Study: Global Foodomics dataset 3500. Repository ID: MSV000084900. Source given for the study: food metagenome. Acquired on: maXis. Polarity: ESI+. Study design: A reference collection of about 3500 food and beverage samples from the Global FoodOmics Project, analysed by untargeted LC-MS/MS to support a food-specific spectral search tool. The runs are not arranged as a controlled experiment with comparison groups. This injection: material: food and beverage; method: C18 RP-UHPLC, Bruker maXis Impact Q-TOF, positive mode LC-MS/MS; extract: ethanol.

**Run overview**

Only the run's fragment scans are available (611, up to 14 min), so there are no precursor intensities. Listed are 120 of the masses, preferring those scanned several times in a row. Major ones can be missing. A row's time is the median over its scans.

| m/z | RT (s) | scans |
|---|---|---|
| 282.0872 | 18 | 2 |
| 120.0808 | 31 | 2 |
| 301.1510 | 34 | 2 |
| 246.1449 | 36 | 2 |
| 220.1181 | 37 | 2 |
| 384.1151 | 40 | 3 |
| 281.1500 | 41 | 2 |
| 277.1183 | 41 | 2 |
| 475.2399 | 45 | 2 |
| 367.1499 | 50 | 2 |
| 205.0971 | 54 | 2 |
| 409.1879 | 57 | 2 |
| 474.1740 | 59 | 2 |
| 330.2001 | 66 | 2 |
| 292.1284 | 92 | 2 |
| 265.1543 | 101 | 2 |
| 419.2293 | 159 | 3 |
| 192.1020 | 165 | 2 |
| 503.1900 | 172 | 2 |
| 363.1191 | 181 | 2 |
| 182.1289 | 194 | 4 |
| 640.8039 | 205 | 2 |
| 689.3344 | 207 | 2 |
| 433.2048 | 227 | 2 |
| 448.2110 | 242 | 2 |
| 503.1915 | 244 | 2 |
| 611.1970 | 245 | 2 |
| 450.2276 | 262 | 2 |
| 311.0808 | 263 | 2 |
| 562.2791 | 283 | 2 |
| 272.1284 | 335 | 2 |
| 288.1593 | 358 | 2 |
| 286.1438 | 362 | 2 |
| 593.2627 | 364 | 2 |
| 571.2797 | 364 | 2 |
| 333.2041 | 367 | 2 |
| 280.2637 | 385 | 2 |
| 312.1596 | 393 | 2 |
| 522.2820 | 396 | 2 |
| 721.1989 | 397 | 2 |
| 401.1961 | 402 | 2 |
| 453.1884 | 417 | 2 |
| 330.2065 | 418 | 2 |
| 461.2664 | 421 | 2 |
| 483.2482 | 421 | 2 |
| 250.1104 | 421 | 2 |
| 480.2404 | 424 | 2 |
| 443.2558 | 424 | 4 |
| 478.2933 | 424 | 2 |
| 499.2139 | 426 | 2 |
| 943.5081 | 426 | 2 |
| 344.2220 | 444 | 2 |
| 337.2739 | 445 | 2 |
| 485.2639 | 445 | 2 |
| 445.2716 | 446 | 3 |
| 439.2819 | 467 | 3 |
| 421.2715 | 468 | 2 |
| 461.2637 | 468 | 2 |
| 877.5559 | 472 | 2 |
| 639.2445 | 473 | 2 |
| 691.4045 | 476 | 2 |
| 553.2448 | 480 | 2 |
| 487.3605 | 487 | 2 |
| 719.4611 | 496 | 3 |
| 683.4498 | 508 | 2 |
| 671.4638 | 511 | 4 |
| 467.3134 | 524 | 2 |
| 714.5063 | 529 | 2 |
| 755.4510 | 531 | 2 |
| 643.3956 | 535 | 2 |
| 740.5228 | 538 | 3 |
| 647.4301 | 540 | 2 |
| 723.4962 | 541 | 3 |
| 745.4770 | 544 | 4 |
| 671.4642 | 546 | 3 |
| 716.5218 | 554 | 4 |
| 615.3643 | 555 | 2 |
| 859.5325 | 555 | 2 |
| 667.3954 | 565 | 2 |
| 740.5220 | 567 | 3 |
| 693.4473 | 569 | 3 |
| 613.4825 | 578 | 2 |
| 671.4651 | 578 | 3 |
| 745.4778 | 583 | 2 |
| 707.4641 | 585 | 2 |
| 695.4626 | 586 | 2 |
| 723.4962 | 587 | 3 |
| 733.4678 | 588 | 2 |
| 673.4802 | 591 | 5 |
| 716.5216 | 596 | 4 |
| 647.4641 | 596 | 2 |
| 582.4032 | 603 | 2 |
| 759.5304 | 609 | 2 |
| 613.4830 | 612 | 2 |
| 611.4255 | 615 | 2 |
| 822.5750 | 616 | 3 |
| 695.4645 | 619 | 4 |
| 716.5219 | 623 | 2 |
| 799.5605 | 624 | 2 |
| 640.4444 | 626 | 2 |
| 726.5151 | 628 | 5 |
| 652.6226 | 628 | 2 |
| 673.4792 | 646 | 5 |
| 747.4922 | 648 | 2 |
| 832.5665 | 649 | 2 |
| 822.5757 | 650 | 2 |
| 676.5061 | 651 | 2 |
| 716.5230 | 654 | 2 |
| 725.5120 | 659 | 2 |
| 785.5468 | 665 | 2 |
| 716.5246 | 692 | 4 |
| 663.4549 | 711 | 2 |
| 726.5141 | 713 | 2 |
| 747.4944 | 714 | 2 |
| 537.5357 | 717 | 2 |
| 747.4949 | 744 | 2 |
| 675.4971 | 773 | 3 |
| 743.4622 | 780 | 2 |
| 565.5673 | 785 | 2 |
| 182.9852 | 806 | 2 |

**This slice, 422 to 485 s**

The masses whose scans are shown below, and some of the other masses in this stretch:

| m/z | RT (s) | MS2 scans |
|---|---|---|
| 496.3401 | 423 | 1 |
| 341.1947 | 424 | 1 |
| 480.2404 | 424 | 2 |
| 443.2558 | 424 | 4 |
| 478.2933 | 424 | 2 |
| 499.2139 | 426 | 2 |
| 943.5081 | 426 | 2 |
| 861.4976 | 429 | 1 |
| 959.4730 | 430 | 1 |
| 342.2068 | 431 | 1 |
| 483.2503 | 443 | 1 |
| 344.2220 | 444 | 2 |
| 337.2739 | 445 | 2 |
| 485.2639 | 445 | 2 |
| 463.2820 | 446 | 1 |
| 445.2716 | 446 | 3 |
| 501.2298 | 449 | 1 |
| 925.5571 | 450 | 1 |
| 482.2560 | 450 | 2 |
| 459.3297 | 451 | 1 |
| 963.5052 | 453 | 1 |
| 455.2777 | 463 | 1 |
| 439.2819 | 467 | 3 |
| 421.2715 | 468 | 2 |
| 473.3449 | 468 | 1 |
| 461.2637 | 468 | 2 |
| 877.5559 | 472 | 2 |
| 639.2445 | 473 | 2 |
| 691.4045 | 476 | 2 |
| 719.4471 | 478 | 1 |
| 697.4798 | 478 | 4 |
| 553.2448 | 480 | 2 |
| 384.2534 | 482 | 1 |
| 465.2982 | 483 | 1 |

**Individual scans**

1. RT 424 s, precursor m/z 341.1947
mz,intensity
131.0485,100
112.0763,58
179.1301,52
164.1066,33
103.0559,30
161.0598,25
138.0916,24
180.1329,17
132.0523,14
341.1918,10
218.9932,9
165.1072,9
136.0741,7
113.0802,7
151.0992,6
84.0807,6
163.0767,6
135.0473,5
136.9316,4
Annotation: Tentative composition C21H26NO3+. The selected precursor is its M+1 isotope peak.

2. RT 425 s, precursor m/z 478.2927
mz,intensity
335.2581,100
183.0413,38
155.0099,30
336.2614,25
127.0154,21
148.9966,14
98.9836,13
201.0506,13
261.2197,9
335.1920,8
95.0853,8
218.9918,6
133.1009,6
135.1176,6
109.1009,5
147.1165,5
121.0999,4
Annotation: Tentatively CCC=CCC=CCC=CCCCCCCCC(=O)OCC(O)COP(=O)(O)OCC or a related isomer (C23H41O7P, [M+NH4]+).
Peak assignments:
- 95.0853 C7H11+
- 98.9836 H4O4P+
- 109.1009 C8H13+
- 127.0154 C2H8O4P+
- 133.1009 C10H13+
- 135.1176 C10H15+
- 147.1165 C11H15+
- 155.0099 C3H8O5P+
- 183.0413 C5H12O5P+
- 335.2581 C21H35O3+

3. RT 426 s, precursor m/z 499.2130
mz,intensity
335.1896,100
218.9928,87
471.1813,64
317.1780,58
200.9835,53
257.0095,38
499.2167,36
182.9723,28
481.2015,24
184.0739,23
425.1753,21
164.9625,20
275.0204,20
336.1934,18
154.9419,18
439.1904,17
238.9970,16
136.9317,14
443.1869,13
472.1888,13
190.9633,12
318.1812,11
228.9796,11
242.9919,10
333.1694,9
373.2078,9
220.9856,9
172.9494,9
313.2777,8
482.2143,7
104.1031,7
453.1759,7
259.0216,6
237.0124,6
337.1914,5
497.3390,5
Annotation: Mass differences fit H2O to 481.2015, C2H4 to 471.1813.

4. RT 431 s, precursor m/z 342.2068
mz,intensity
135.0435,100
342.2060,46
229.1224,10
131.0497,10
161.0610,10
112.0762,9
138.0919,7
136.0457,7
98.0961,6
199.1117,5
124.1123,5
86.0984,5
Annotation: Neutral formula C21H27NO3 ([M+H]+); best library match Pipernonaline, SMILES O=C(C=CCCCCC=Cc1ccc2c(c1)OCO2)N1CCCCC1. No standard was run, so an isomer is possible.
Peak assignments:
- 98.0961 C6H12N+
- 112.0762 C6H10NO+ (*C(=O)N1CCCCC1)
- 124.1123 C8H14N+
- 131.0497 C9H7O+
- 135.0435 C8H7O2+
- 138.0919 C8H12NO+ (*C=CC(=O)N1CCCCC1)
- 199.1117 C14H15O+ (C7H13NO2 lost)
- 229.1224 C15H17O2+ (*C=CCCCCC=Cc1ccc2c(c1)OCO2)
- 342.2060 C21H28NO3+ (precursor)

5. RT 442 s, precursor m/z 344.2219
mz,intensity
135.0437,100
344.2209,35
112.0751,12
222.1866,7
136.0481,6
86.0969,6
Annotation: Level 2: Piperolein B | C21H29NO3 | [M+H]+ | O=C(CCCCCCC=Cc1ccc2c(c1)OCO2)N1CCCCC1.
Peak assignments:
- 86.0969 C5H12N+ (*N1CCCCC1)
- 112.0751 C6H10NO+ (*C(=O)N1CCCCC1)
- 135.0437 C8H7O2+
- 344.2209 C21H30NO3+ (precursor)

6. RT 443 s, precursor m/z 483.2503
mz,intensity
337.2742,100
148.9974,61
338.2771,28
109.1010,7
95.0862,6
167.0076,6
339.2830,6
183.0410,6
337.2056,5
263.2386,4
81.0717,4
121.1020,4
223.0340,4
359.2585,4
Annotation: Small ions: 109.1010 C8H13+, 95.0862 C7H11+.

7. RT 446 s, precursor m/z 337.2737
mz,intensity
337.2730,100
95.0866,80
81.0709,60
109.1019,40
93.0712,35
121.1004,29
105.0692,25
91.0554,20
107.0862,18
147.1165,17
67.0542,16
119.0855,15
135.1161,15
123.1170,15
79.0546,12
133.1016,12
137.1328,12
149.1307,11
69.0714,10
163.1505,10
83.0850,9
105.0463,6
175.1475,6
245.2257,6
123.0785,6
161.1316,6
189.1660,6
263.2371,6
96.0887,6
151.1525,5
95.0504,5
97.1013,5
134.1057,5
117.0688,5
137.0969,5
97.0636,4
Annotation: Tentative composition C21H37O3+. Possibly formed in the source.
Peak assignments:
- 67.0542 C5H7+
- 79.0546 C6H7+
- 81.0709 C6H9+
- 83.0850 C6H11+
- 95.0866 C7H11+
- 97.1013 C7H13+
- 105.0692 C8H9+
- 107.0862 C8H11+
- 109.1019 C8H13+
- 119.0855 C9H11+
- 121.1004 C9H13+
- 123.1170 C9H15+
- 133.1016 C10H13+
- 135.1161 C10H15+
- 137.0969 C9H13O+
- 137.1328 C10H17+
- 147.1165 C11H15+ (C10H22O3 lost)
- 175.1475 C13H19+ (C8H18O3 lost)
- 245.2257 C18H29+ (C3H8O3 lost)
- 263.2371 C18H31O+ (C3H6O2 lost)
- 337.2730 C21H37O3+ (precursor)

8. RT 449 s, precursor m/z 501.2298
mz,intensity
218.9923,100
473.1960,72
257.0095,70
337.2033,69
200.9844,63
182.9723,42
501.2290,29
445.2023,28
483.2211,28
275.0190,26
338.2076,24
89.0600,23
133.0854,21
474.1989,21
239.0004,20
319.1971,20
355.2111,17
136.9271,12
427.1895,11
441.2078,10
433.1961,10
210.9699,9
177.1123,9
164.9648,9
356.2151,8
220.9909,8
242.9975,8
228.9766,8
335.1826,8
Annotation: Mass differences fit C2H4O2 to 441.2078. Small ions: 89.0600 C4H9O2+.

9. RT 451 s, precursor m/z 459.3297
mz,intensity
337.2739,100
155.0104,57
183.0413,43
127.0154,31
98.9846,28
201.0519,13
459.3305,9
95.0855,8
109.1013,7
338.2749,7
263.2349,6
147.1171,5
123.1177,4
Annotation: Tentative composition C23H48NaO7+. Another ion of the same compound would help confirm this.
Peak assignments:
- 95.0855 C7H11+
- 109.1013 C8H13+
- 123.1177 C9H15+
- 147.1171 C11H15+
- 263.2349 C16H32NaO+ (C7H16O6 lost)
- 337.2739 C21H37O3+
- 459.3305 C23H48NaO7+ (precursor)

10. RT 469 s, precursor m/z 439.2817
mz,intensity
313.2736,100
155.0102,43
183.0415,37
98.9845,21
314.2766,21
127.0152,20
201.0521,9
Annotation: Tentatively CCCCCCCCCCCCCCCC(=O)OCC(O)COP(=O)(O)OCC or a related isomer (C21H43O7P, [M+H]+).
Peak assignments:
- 98.9845 H4O4P+
- 127.0152 C2H8O4P+
- 155.0102 C3H8O5P+
- 183.0415 C5H12O5P+
- 201.0521 C5H14O6P+
- 313.2736 C19H37O3+ (C2H7O4P lost)

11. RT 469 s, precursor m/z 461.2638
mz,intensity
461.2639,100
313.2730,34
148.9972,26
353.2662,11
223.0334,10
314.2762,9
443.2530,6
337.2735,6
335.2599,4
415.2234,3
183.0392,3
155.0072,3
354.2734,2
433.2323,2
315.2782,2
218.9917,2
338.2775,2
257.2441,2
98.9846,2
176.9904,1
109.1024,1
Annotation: Comes out with scan 10, and together they fit one molecule, C21H43O7P, as [M+H]+ there and [M+Na]+ here. Tentatively CCCCCCCCCCCCCCCC(=O)OCC(O)COP(=O)(O)OCC or a related isomer (C21H43O7P, [M+Na]+). Likely class: Glycerophospholipids.
Peak assignments:
- 148.9972 C2H7NaO4P+
- 223.0334 C5H13NaO6P+
- 313.2730 C19H37O3+ (C2H6NaO4P lost)
- 353.2662 C19H38NaO4+ (C2H5O3P lost)
- 415.2234 C19H37NaO6P+ (C2H6O lost)
- 433.2323 C19H39NaO7P+ (C2H4 lost)
- 443.2530 C21H41NaO6P+ (H2O lost)
- 461.2639 C21H43NaO7P+ (precursor)

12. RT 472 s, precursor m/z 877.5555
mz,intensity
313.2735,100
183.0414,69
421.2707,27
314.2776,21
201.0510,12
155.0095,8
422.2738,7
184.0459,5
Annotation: Appears at about the same time as scan 10, and the two masses fit one molecule, C21H43O7P, as [M+H]+ there and [2M+H]+ here. Tentatively CCCCCCCCCCCCCCCC(=O)OCC(O)COP(=O)(O)OCC or a related isomer (C21H43O7P, [2M+H]+). Another ion of the same compound would help confirm this.
Peak assignments:
- 155.0095 C3H8O5P+
- 183.0414 C5H12O5P+
- 313.2735 C19H37O3+
- 421.2707 C21H42O6P+

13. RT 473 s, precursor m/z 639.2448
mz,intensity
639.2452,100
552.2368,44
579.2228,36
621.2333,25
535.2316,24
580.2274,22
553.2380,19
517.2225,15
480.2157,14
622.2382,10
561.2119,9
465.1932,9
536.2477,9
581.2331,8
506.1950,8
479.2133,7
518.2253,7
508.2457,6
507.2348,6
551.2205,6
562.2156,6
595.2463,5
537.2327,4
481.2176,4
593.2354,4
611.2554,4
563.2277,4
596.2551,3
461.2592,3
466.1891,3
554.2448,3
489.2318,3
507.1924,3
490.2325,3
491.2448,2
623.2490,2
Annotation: Likely formula C35H34N4O8 ([M+H]+, ion C35H35N4O8+).
Peak assignments:
- 461.2592 C32H33N2O+ (C3H2N2O7 lost)
- 465.1932 C28H25N4O3+ (C7H10O5 lost)
- 507.1924 C31H27N2O5+ (C4H8N2O3 lost)
- 508.2457 C31H32N4O3+•
- 561.2119 C33H29N4O5+ (C2H6O3 lost)
- 563.2277 C33H31N4O5+ (C2H4O3 lost)
- 579.2228 C33H31N4O6+ (C2H4O2 lost)
- 621.2333 C35H33N4O7+ (H2O lost)
- 639.2452 C35H35N4O8+ (precursor)

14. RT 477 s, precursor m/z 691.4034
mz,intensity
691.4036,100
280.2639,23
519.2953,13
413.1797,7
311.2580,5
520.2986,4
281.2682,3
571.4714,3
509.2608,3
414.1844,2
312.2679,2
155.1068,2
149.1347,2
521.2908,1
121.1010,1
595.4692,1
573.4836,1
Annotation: Tentative composition C36H60NaO11+. A better scan would help confirm this.

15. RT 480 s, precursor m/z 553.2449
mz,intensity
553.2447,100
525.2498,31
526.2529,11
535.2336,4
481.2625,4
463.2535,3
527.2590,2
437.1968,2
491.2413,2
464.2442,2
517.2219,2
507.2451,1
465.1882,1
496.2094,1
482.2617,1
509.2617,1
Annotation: Mass differences fit H2O to 535.2336, CO to 525.2498.

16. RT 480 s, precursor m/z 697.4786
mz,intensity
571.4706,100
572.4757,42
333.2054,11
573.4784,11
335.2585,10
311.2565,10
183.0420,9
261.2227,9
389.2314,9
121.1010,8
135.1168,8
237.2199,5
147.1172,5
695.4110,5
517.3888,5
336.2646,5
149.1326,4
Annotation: Tentatively CCC=CCC=CCC=CCCCCCCCC(=O)OC(COC(=O)CCCCCCCC=CCCCCCC)COP(=O)(O)OCC or a related isomer (C39H69O8P, [M+H]+). Likely class: Glycerophospholipids.
Possible structures for C39H69O8P [M+H]+ (probability):
- CCC=CCC=CCC=CCCCCCCCC(=O)OC(COC(=O)CCCCCCCC=CCCCCCC)COP(=O)(O)OCC: 0.33
- CCC=CCC=CCC=CCCCCCCCC(=O)OCC(COP(=O)(O)OCC)OC(=O)CCCCCCCC=CCCCCCC (in silico): 0.05
- something else: 0.62
Peak assignments:
- 121.1010 C9H13+
- 135.1168 C10H15+
- 147.1172 C11H15+
- 149.1326 C11H17+
- 183.0420 C5H12O5P+
- 333.2054 C20H29O4+
- 335.2585 C21H35O3+
- 517.3888 C32H53O5+ (C7H17O3P lost)
- 571.4706 C37H63O4+ (C2H7O4P lost)

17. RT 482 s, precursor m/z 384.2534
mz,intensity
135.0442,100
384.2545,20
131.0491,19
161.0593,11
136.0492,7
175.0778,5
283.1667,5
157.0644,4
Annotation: guineensine, C24H33NO3, [M+H]+, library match (level 2). SMILES CC(C)CNC(=O)C=CC=CCCCCCCC=Cc1ccc2c(c1)OCO2 The spectrum does not place double bonds or branches.
Peak assignments:
- 131.0491 C9H7O+
- 135.0442 C8H7O2+
- 157.0644 C11H9O+
- 161.0593 C10H9O2+
- 384.2545 C24H34NO3+ (precursor)

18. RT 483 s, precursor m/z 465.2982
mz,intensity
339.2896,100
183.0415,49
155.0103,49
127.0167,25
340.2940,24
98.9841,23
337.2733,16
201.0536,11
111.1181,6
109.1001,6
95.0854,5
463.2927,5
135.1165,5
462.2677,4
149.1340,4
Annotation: Likely formula C23H45O7P ([M+H]+, ion C23H46O7P+).
Possible structures for C23H45O7P [M+H]+ (probability):
- CCCCCCCCC=CCCCCCCCC(=O)OCC(O)COP(=O)(O)OCC: 0.48
- CCCCCCCCC=CCCCCCCCC(=O)OCC(O)COP(=O)(OC)OC: 0.19
- something else: 0.33
Peak assignments:
- 95.0854 C7H11+
- 98.9841 H4O4P+
- 135.1165 C10H15+
- 155.0103 C3H8O5P+
- 183.0415 C5H12O5P+
- 337.2733 C21H37O3+
- 339.2896 C21H39O3+ (C2H7O4P lost)

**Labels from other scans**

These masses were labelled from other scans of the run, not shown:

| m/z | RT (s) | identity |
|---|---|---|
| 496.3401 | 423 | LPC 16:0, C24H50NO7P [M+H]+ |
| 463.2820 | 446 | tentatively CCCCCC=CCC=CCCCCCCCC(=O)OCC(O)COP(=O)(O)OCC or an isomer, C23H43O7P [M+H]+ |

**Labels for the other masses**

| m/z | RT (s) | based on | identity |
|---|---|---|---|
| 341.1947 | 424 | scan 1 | perhaps an isotope peak of C21H26NO3+ |
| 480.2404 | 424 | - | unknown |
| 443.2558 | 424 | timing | probably [M+H-H2O]+ of the molecule that gives 478.2933 (tentatively CCC=CCC=CCC=CCCCCCCCC(=O)OCC(O)COP(=O)(O)OCC or an isomer) |
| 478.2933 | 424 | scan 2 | tentatively CCC=CCC=CCC=CCCCCCCCC(=O)OCC(O)COP(=O)(O)OCC or an isomer, C23H41O7P [M+NH4]+ |
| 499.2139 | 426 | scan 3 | unknown |
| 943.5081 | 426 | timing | probably [2M+Na]+ of the molecule that gives 478.2933 (tentatively CCC=CCC=CCC=CCCCCCCCC(=O)OCC(O)COP(=O)(O)OCC or an isomer) |
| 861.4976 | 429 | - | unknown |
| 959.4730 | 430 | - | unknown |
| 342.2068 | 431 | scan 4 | putatively Pipernonaline, C21H27NO3 [M+H]+ |
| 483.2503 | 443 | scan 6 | unknown |
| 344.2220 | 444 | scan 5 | putatively Piperolein B, C21H29NO3 [M+H]+ |
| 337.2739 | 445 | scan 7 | tentatively C21H37O3+ |
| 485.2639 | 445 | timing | probably [M+Na]+ of the molecule that gives 463.2820 (tentatively CCCCCC=CCC=CCCCCCCCC(=O)OCC(O)COP(=O)(O)OCC or an isomer) |
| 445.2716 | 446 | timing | probably [M+H-H2O]+ of the molecule that gives 463.2820 (tentatively CCCCCC=CCC=CCCCCCCCC(=O)OCC(O)COP(=O)(O)OCC or an isomer) |
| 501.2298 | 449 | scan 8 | unknown |
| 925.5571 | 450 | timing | probably [2M+H]+ of the molecule that gives 463.2820 (tentatively CCCCCC=CCC=CCCCCCCCC(=O)OCC(O)COP(=O)(O)OCC or an isomer) |
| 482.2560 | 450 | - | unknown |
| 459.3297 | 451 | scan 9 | tentatively C23H48NaO7+ |
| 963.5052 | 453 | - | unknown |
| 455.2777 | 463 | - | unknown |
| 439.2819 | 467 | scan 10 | tentatively CCCCCCCCCCCCCCCC(=O)OCC(O)COP(=O)(O)OCC or an isomer, C21H43O7P [M+H]+ |
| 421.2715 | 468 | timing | probably [M+H-H2O]+ of the molecule that gives 439.2819 (tentatively CCCCCCCCCCCCCCCC(=O)OCC(O)COP(=O)(O)OCC or an isomer) |
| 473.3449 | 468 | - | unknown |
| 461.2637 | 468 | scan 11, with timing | probably [M+Na]+ of the molecule that gives 439.2819 (tentatively CCCCCCCCCCCCCCCC(=O)OCC(O)COP(=O)(O)OCC or an isomer) |
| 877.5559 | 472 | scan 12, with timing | probably [2M+H]+ of the molecule that gives 439.2819 (tentatively CCCCCCCCCCCCCCCC(=O)OCC(O)COP(=O)(O)OCC or an isomer) |
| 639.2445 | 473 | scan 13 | probably C35H34N4O8 [M+H]+ |
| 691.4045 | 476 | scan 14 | tentatively C36H60NaO11+ |
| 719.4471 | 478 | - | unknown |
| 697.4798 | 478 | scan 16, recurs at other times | tentatively CCC=CCC=CCC=CCCCCCCCC(=O)OC(COC(=O)CCCCCCCC=CCCCCCC)COP(=O)(O)OCC or an isomer, C39H69O8P [M+H]+ (perhaps background, or a peak's tail) |
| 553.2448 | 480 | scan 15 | unknown |
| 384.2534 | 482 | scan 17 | putatively guineensine or an isomer, C24H33NO3 [M+H]+ |
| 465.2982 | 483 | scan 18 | probably C23H45O7P [M+H]+ |

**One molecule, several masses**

- At 424 s, 3 masses probably come from one molecule, tentatively CCC=CCC=CCC=CCCCCCCCC(=O)OCC(O)COP(=O)(O)OCC or an isomer (C23H41O7P): 478.2933 [M+NH4]+, 443.2558 [M+H-H2O]+ and 943.5081 [2M+Na]+.
- At 446 s, 4 masses probably come from one molecule, tentatively CCCCCC=CCC=CCCCCCCCC(=O)OCC(O)COP(=O)(O)OCC or an isomer (C23H43O7P): 463.2820 [M+H]+, 485.2639 [M+Na]+, 445.2716 [M+H-H2O]+ and 925.5571 [2M+H]+.
- At 467 s, 4 masses probably come from one molecule, tentatively CCCCCCCCCCCCCCCC(=O)OCC(O)COP(=O)(O)OCC or an isomer (C21H43O7P): 439.2819 [M+H]+, 461.2637 [M+Na]+, 421.2715 [M+H-H2O]+ and 877.5559 [2M+H]+.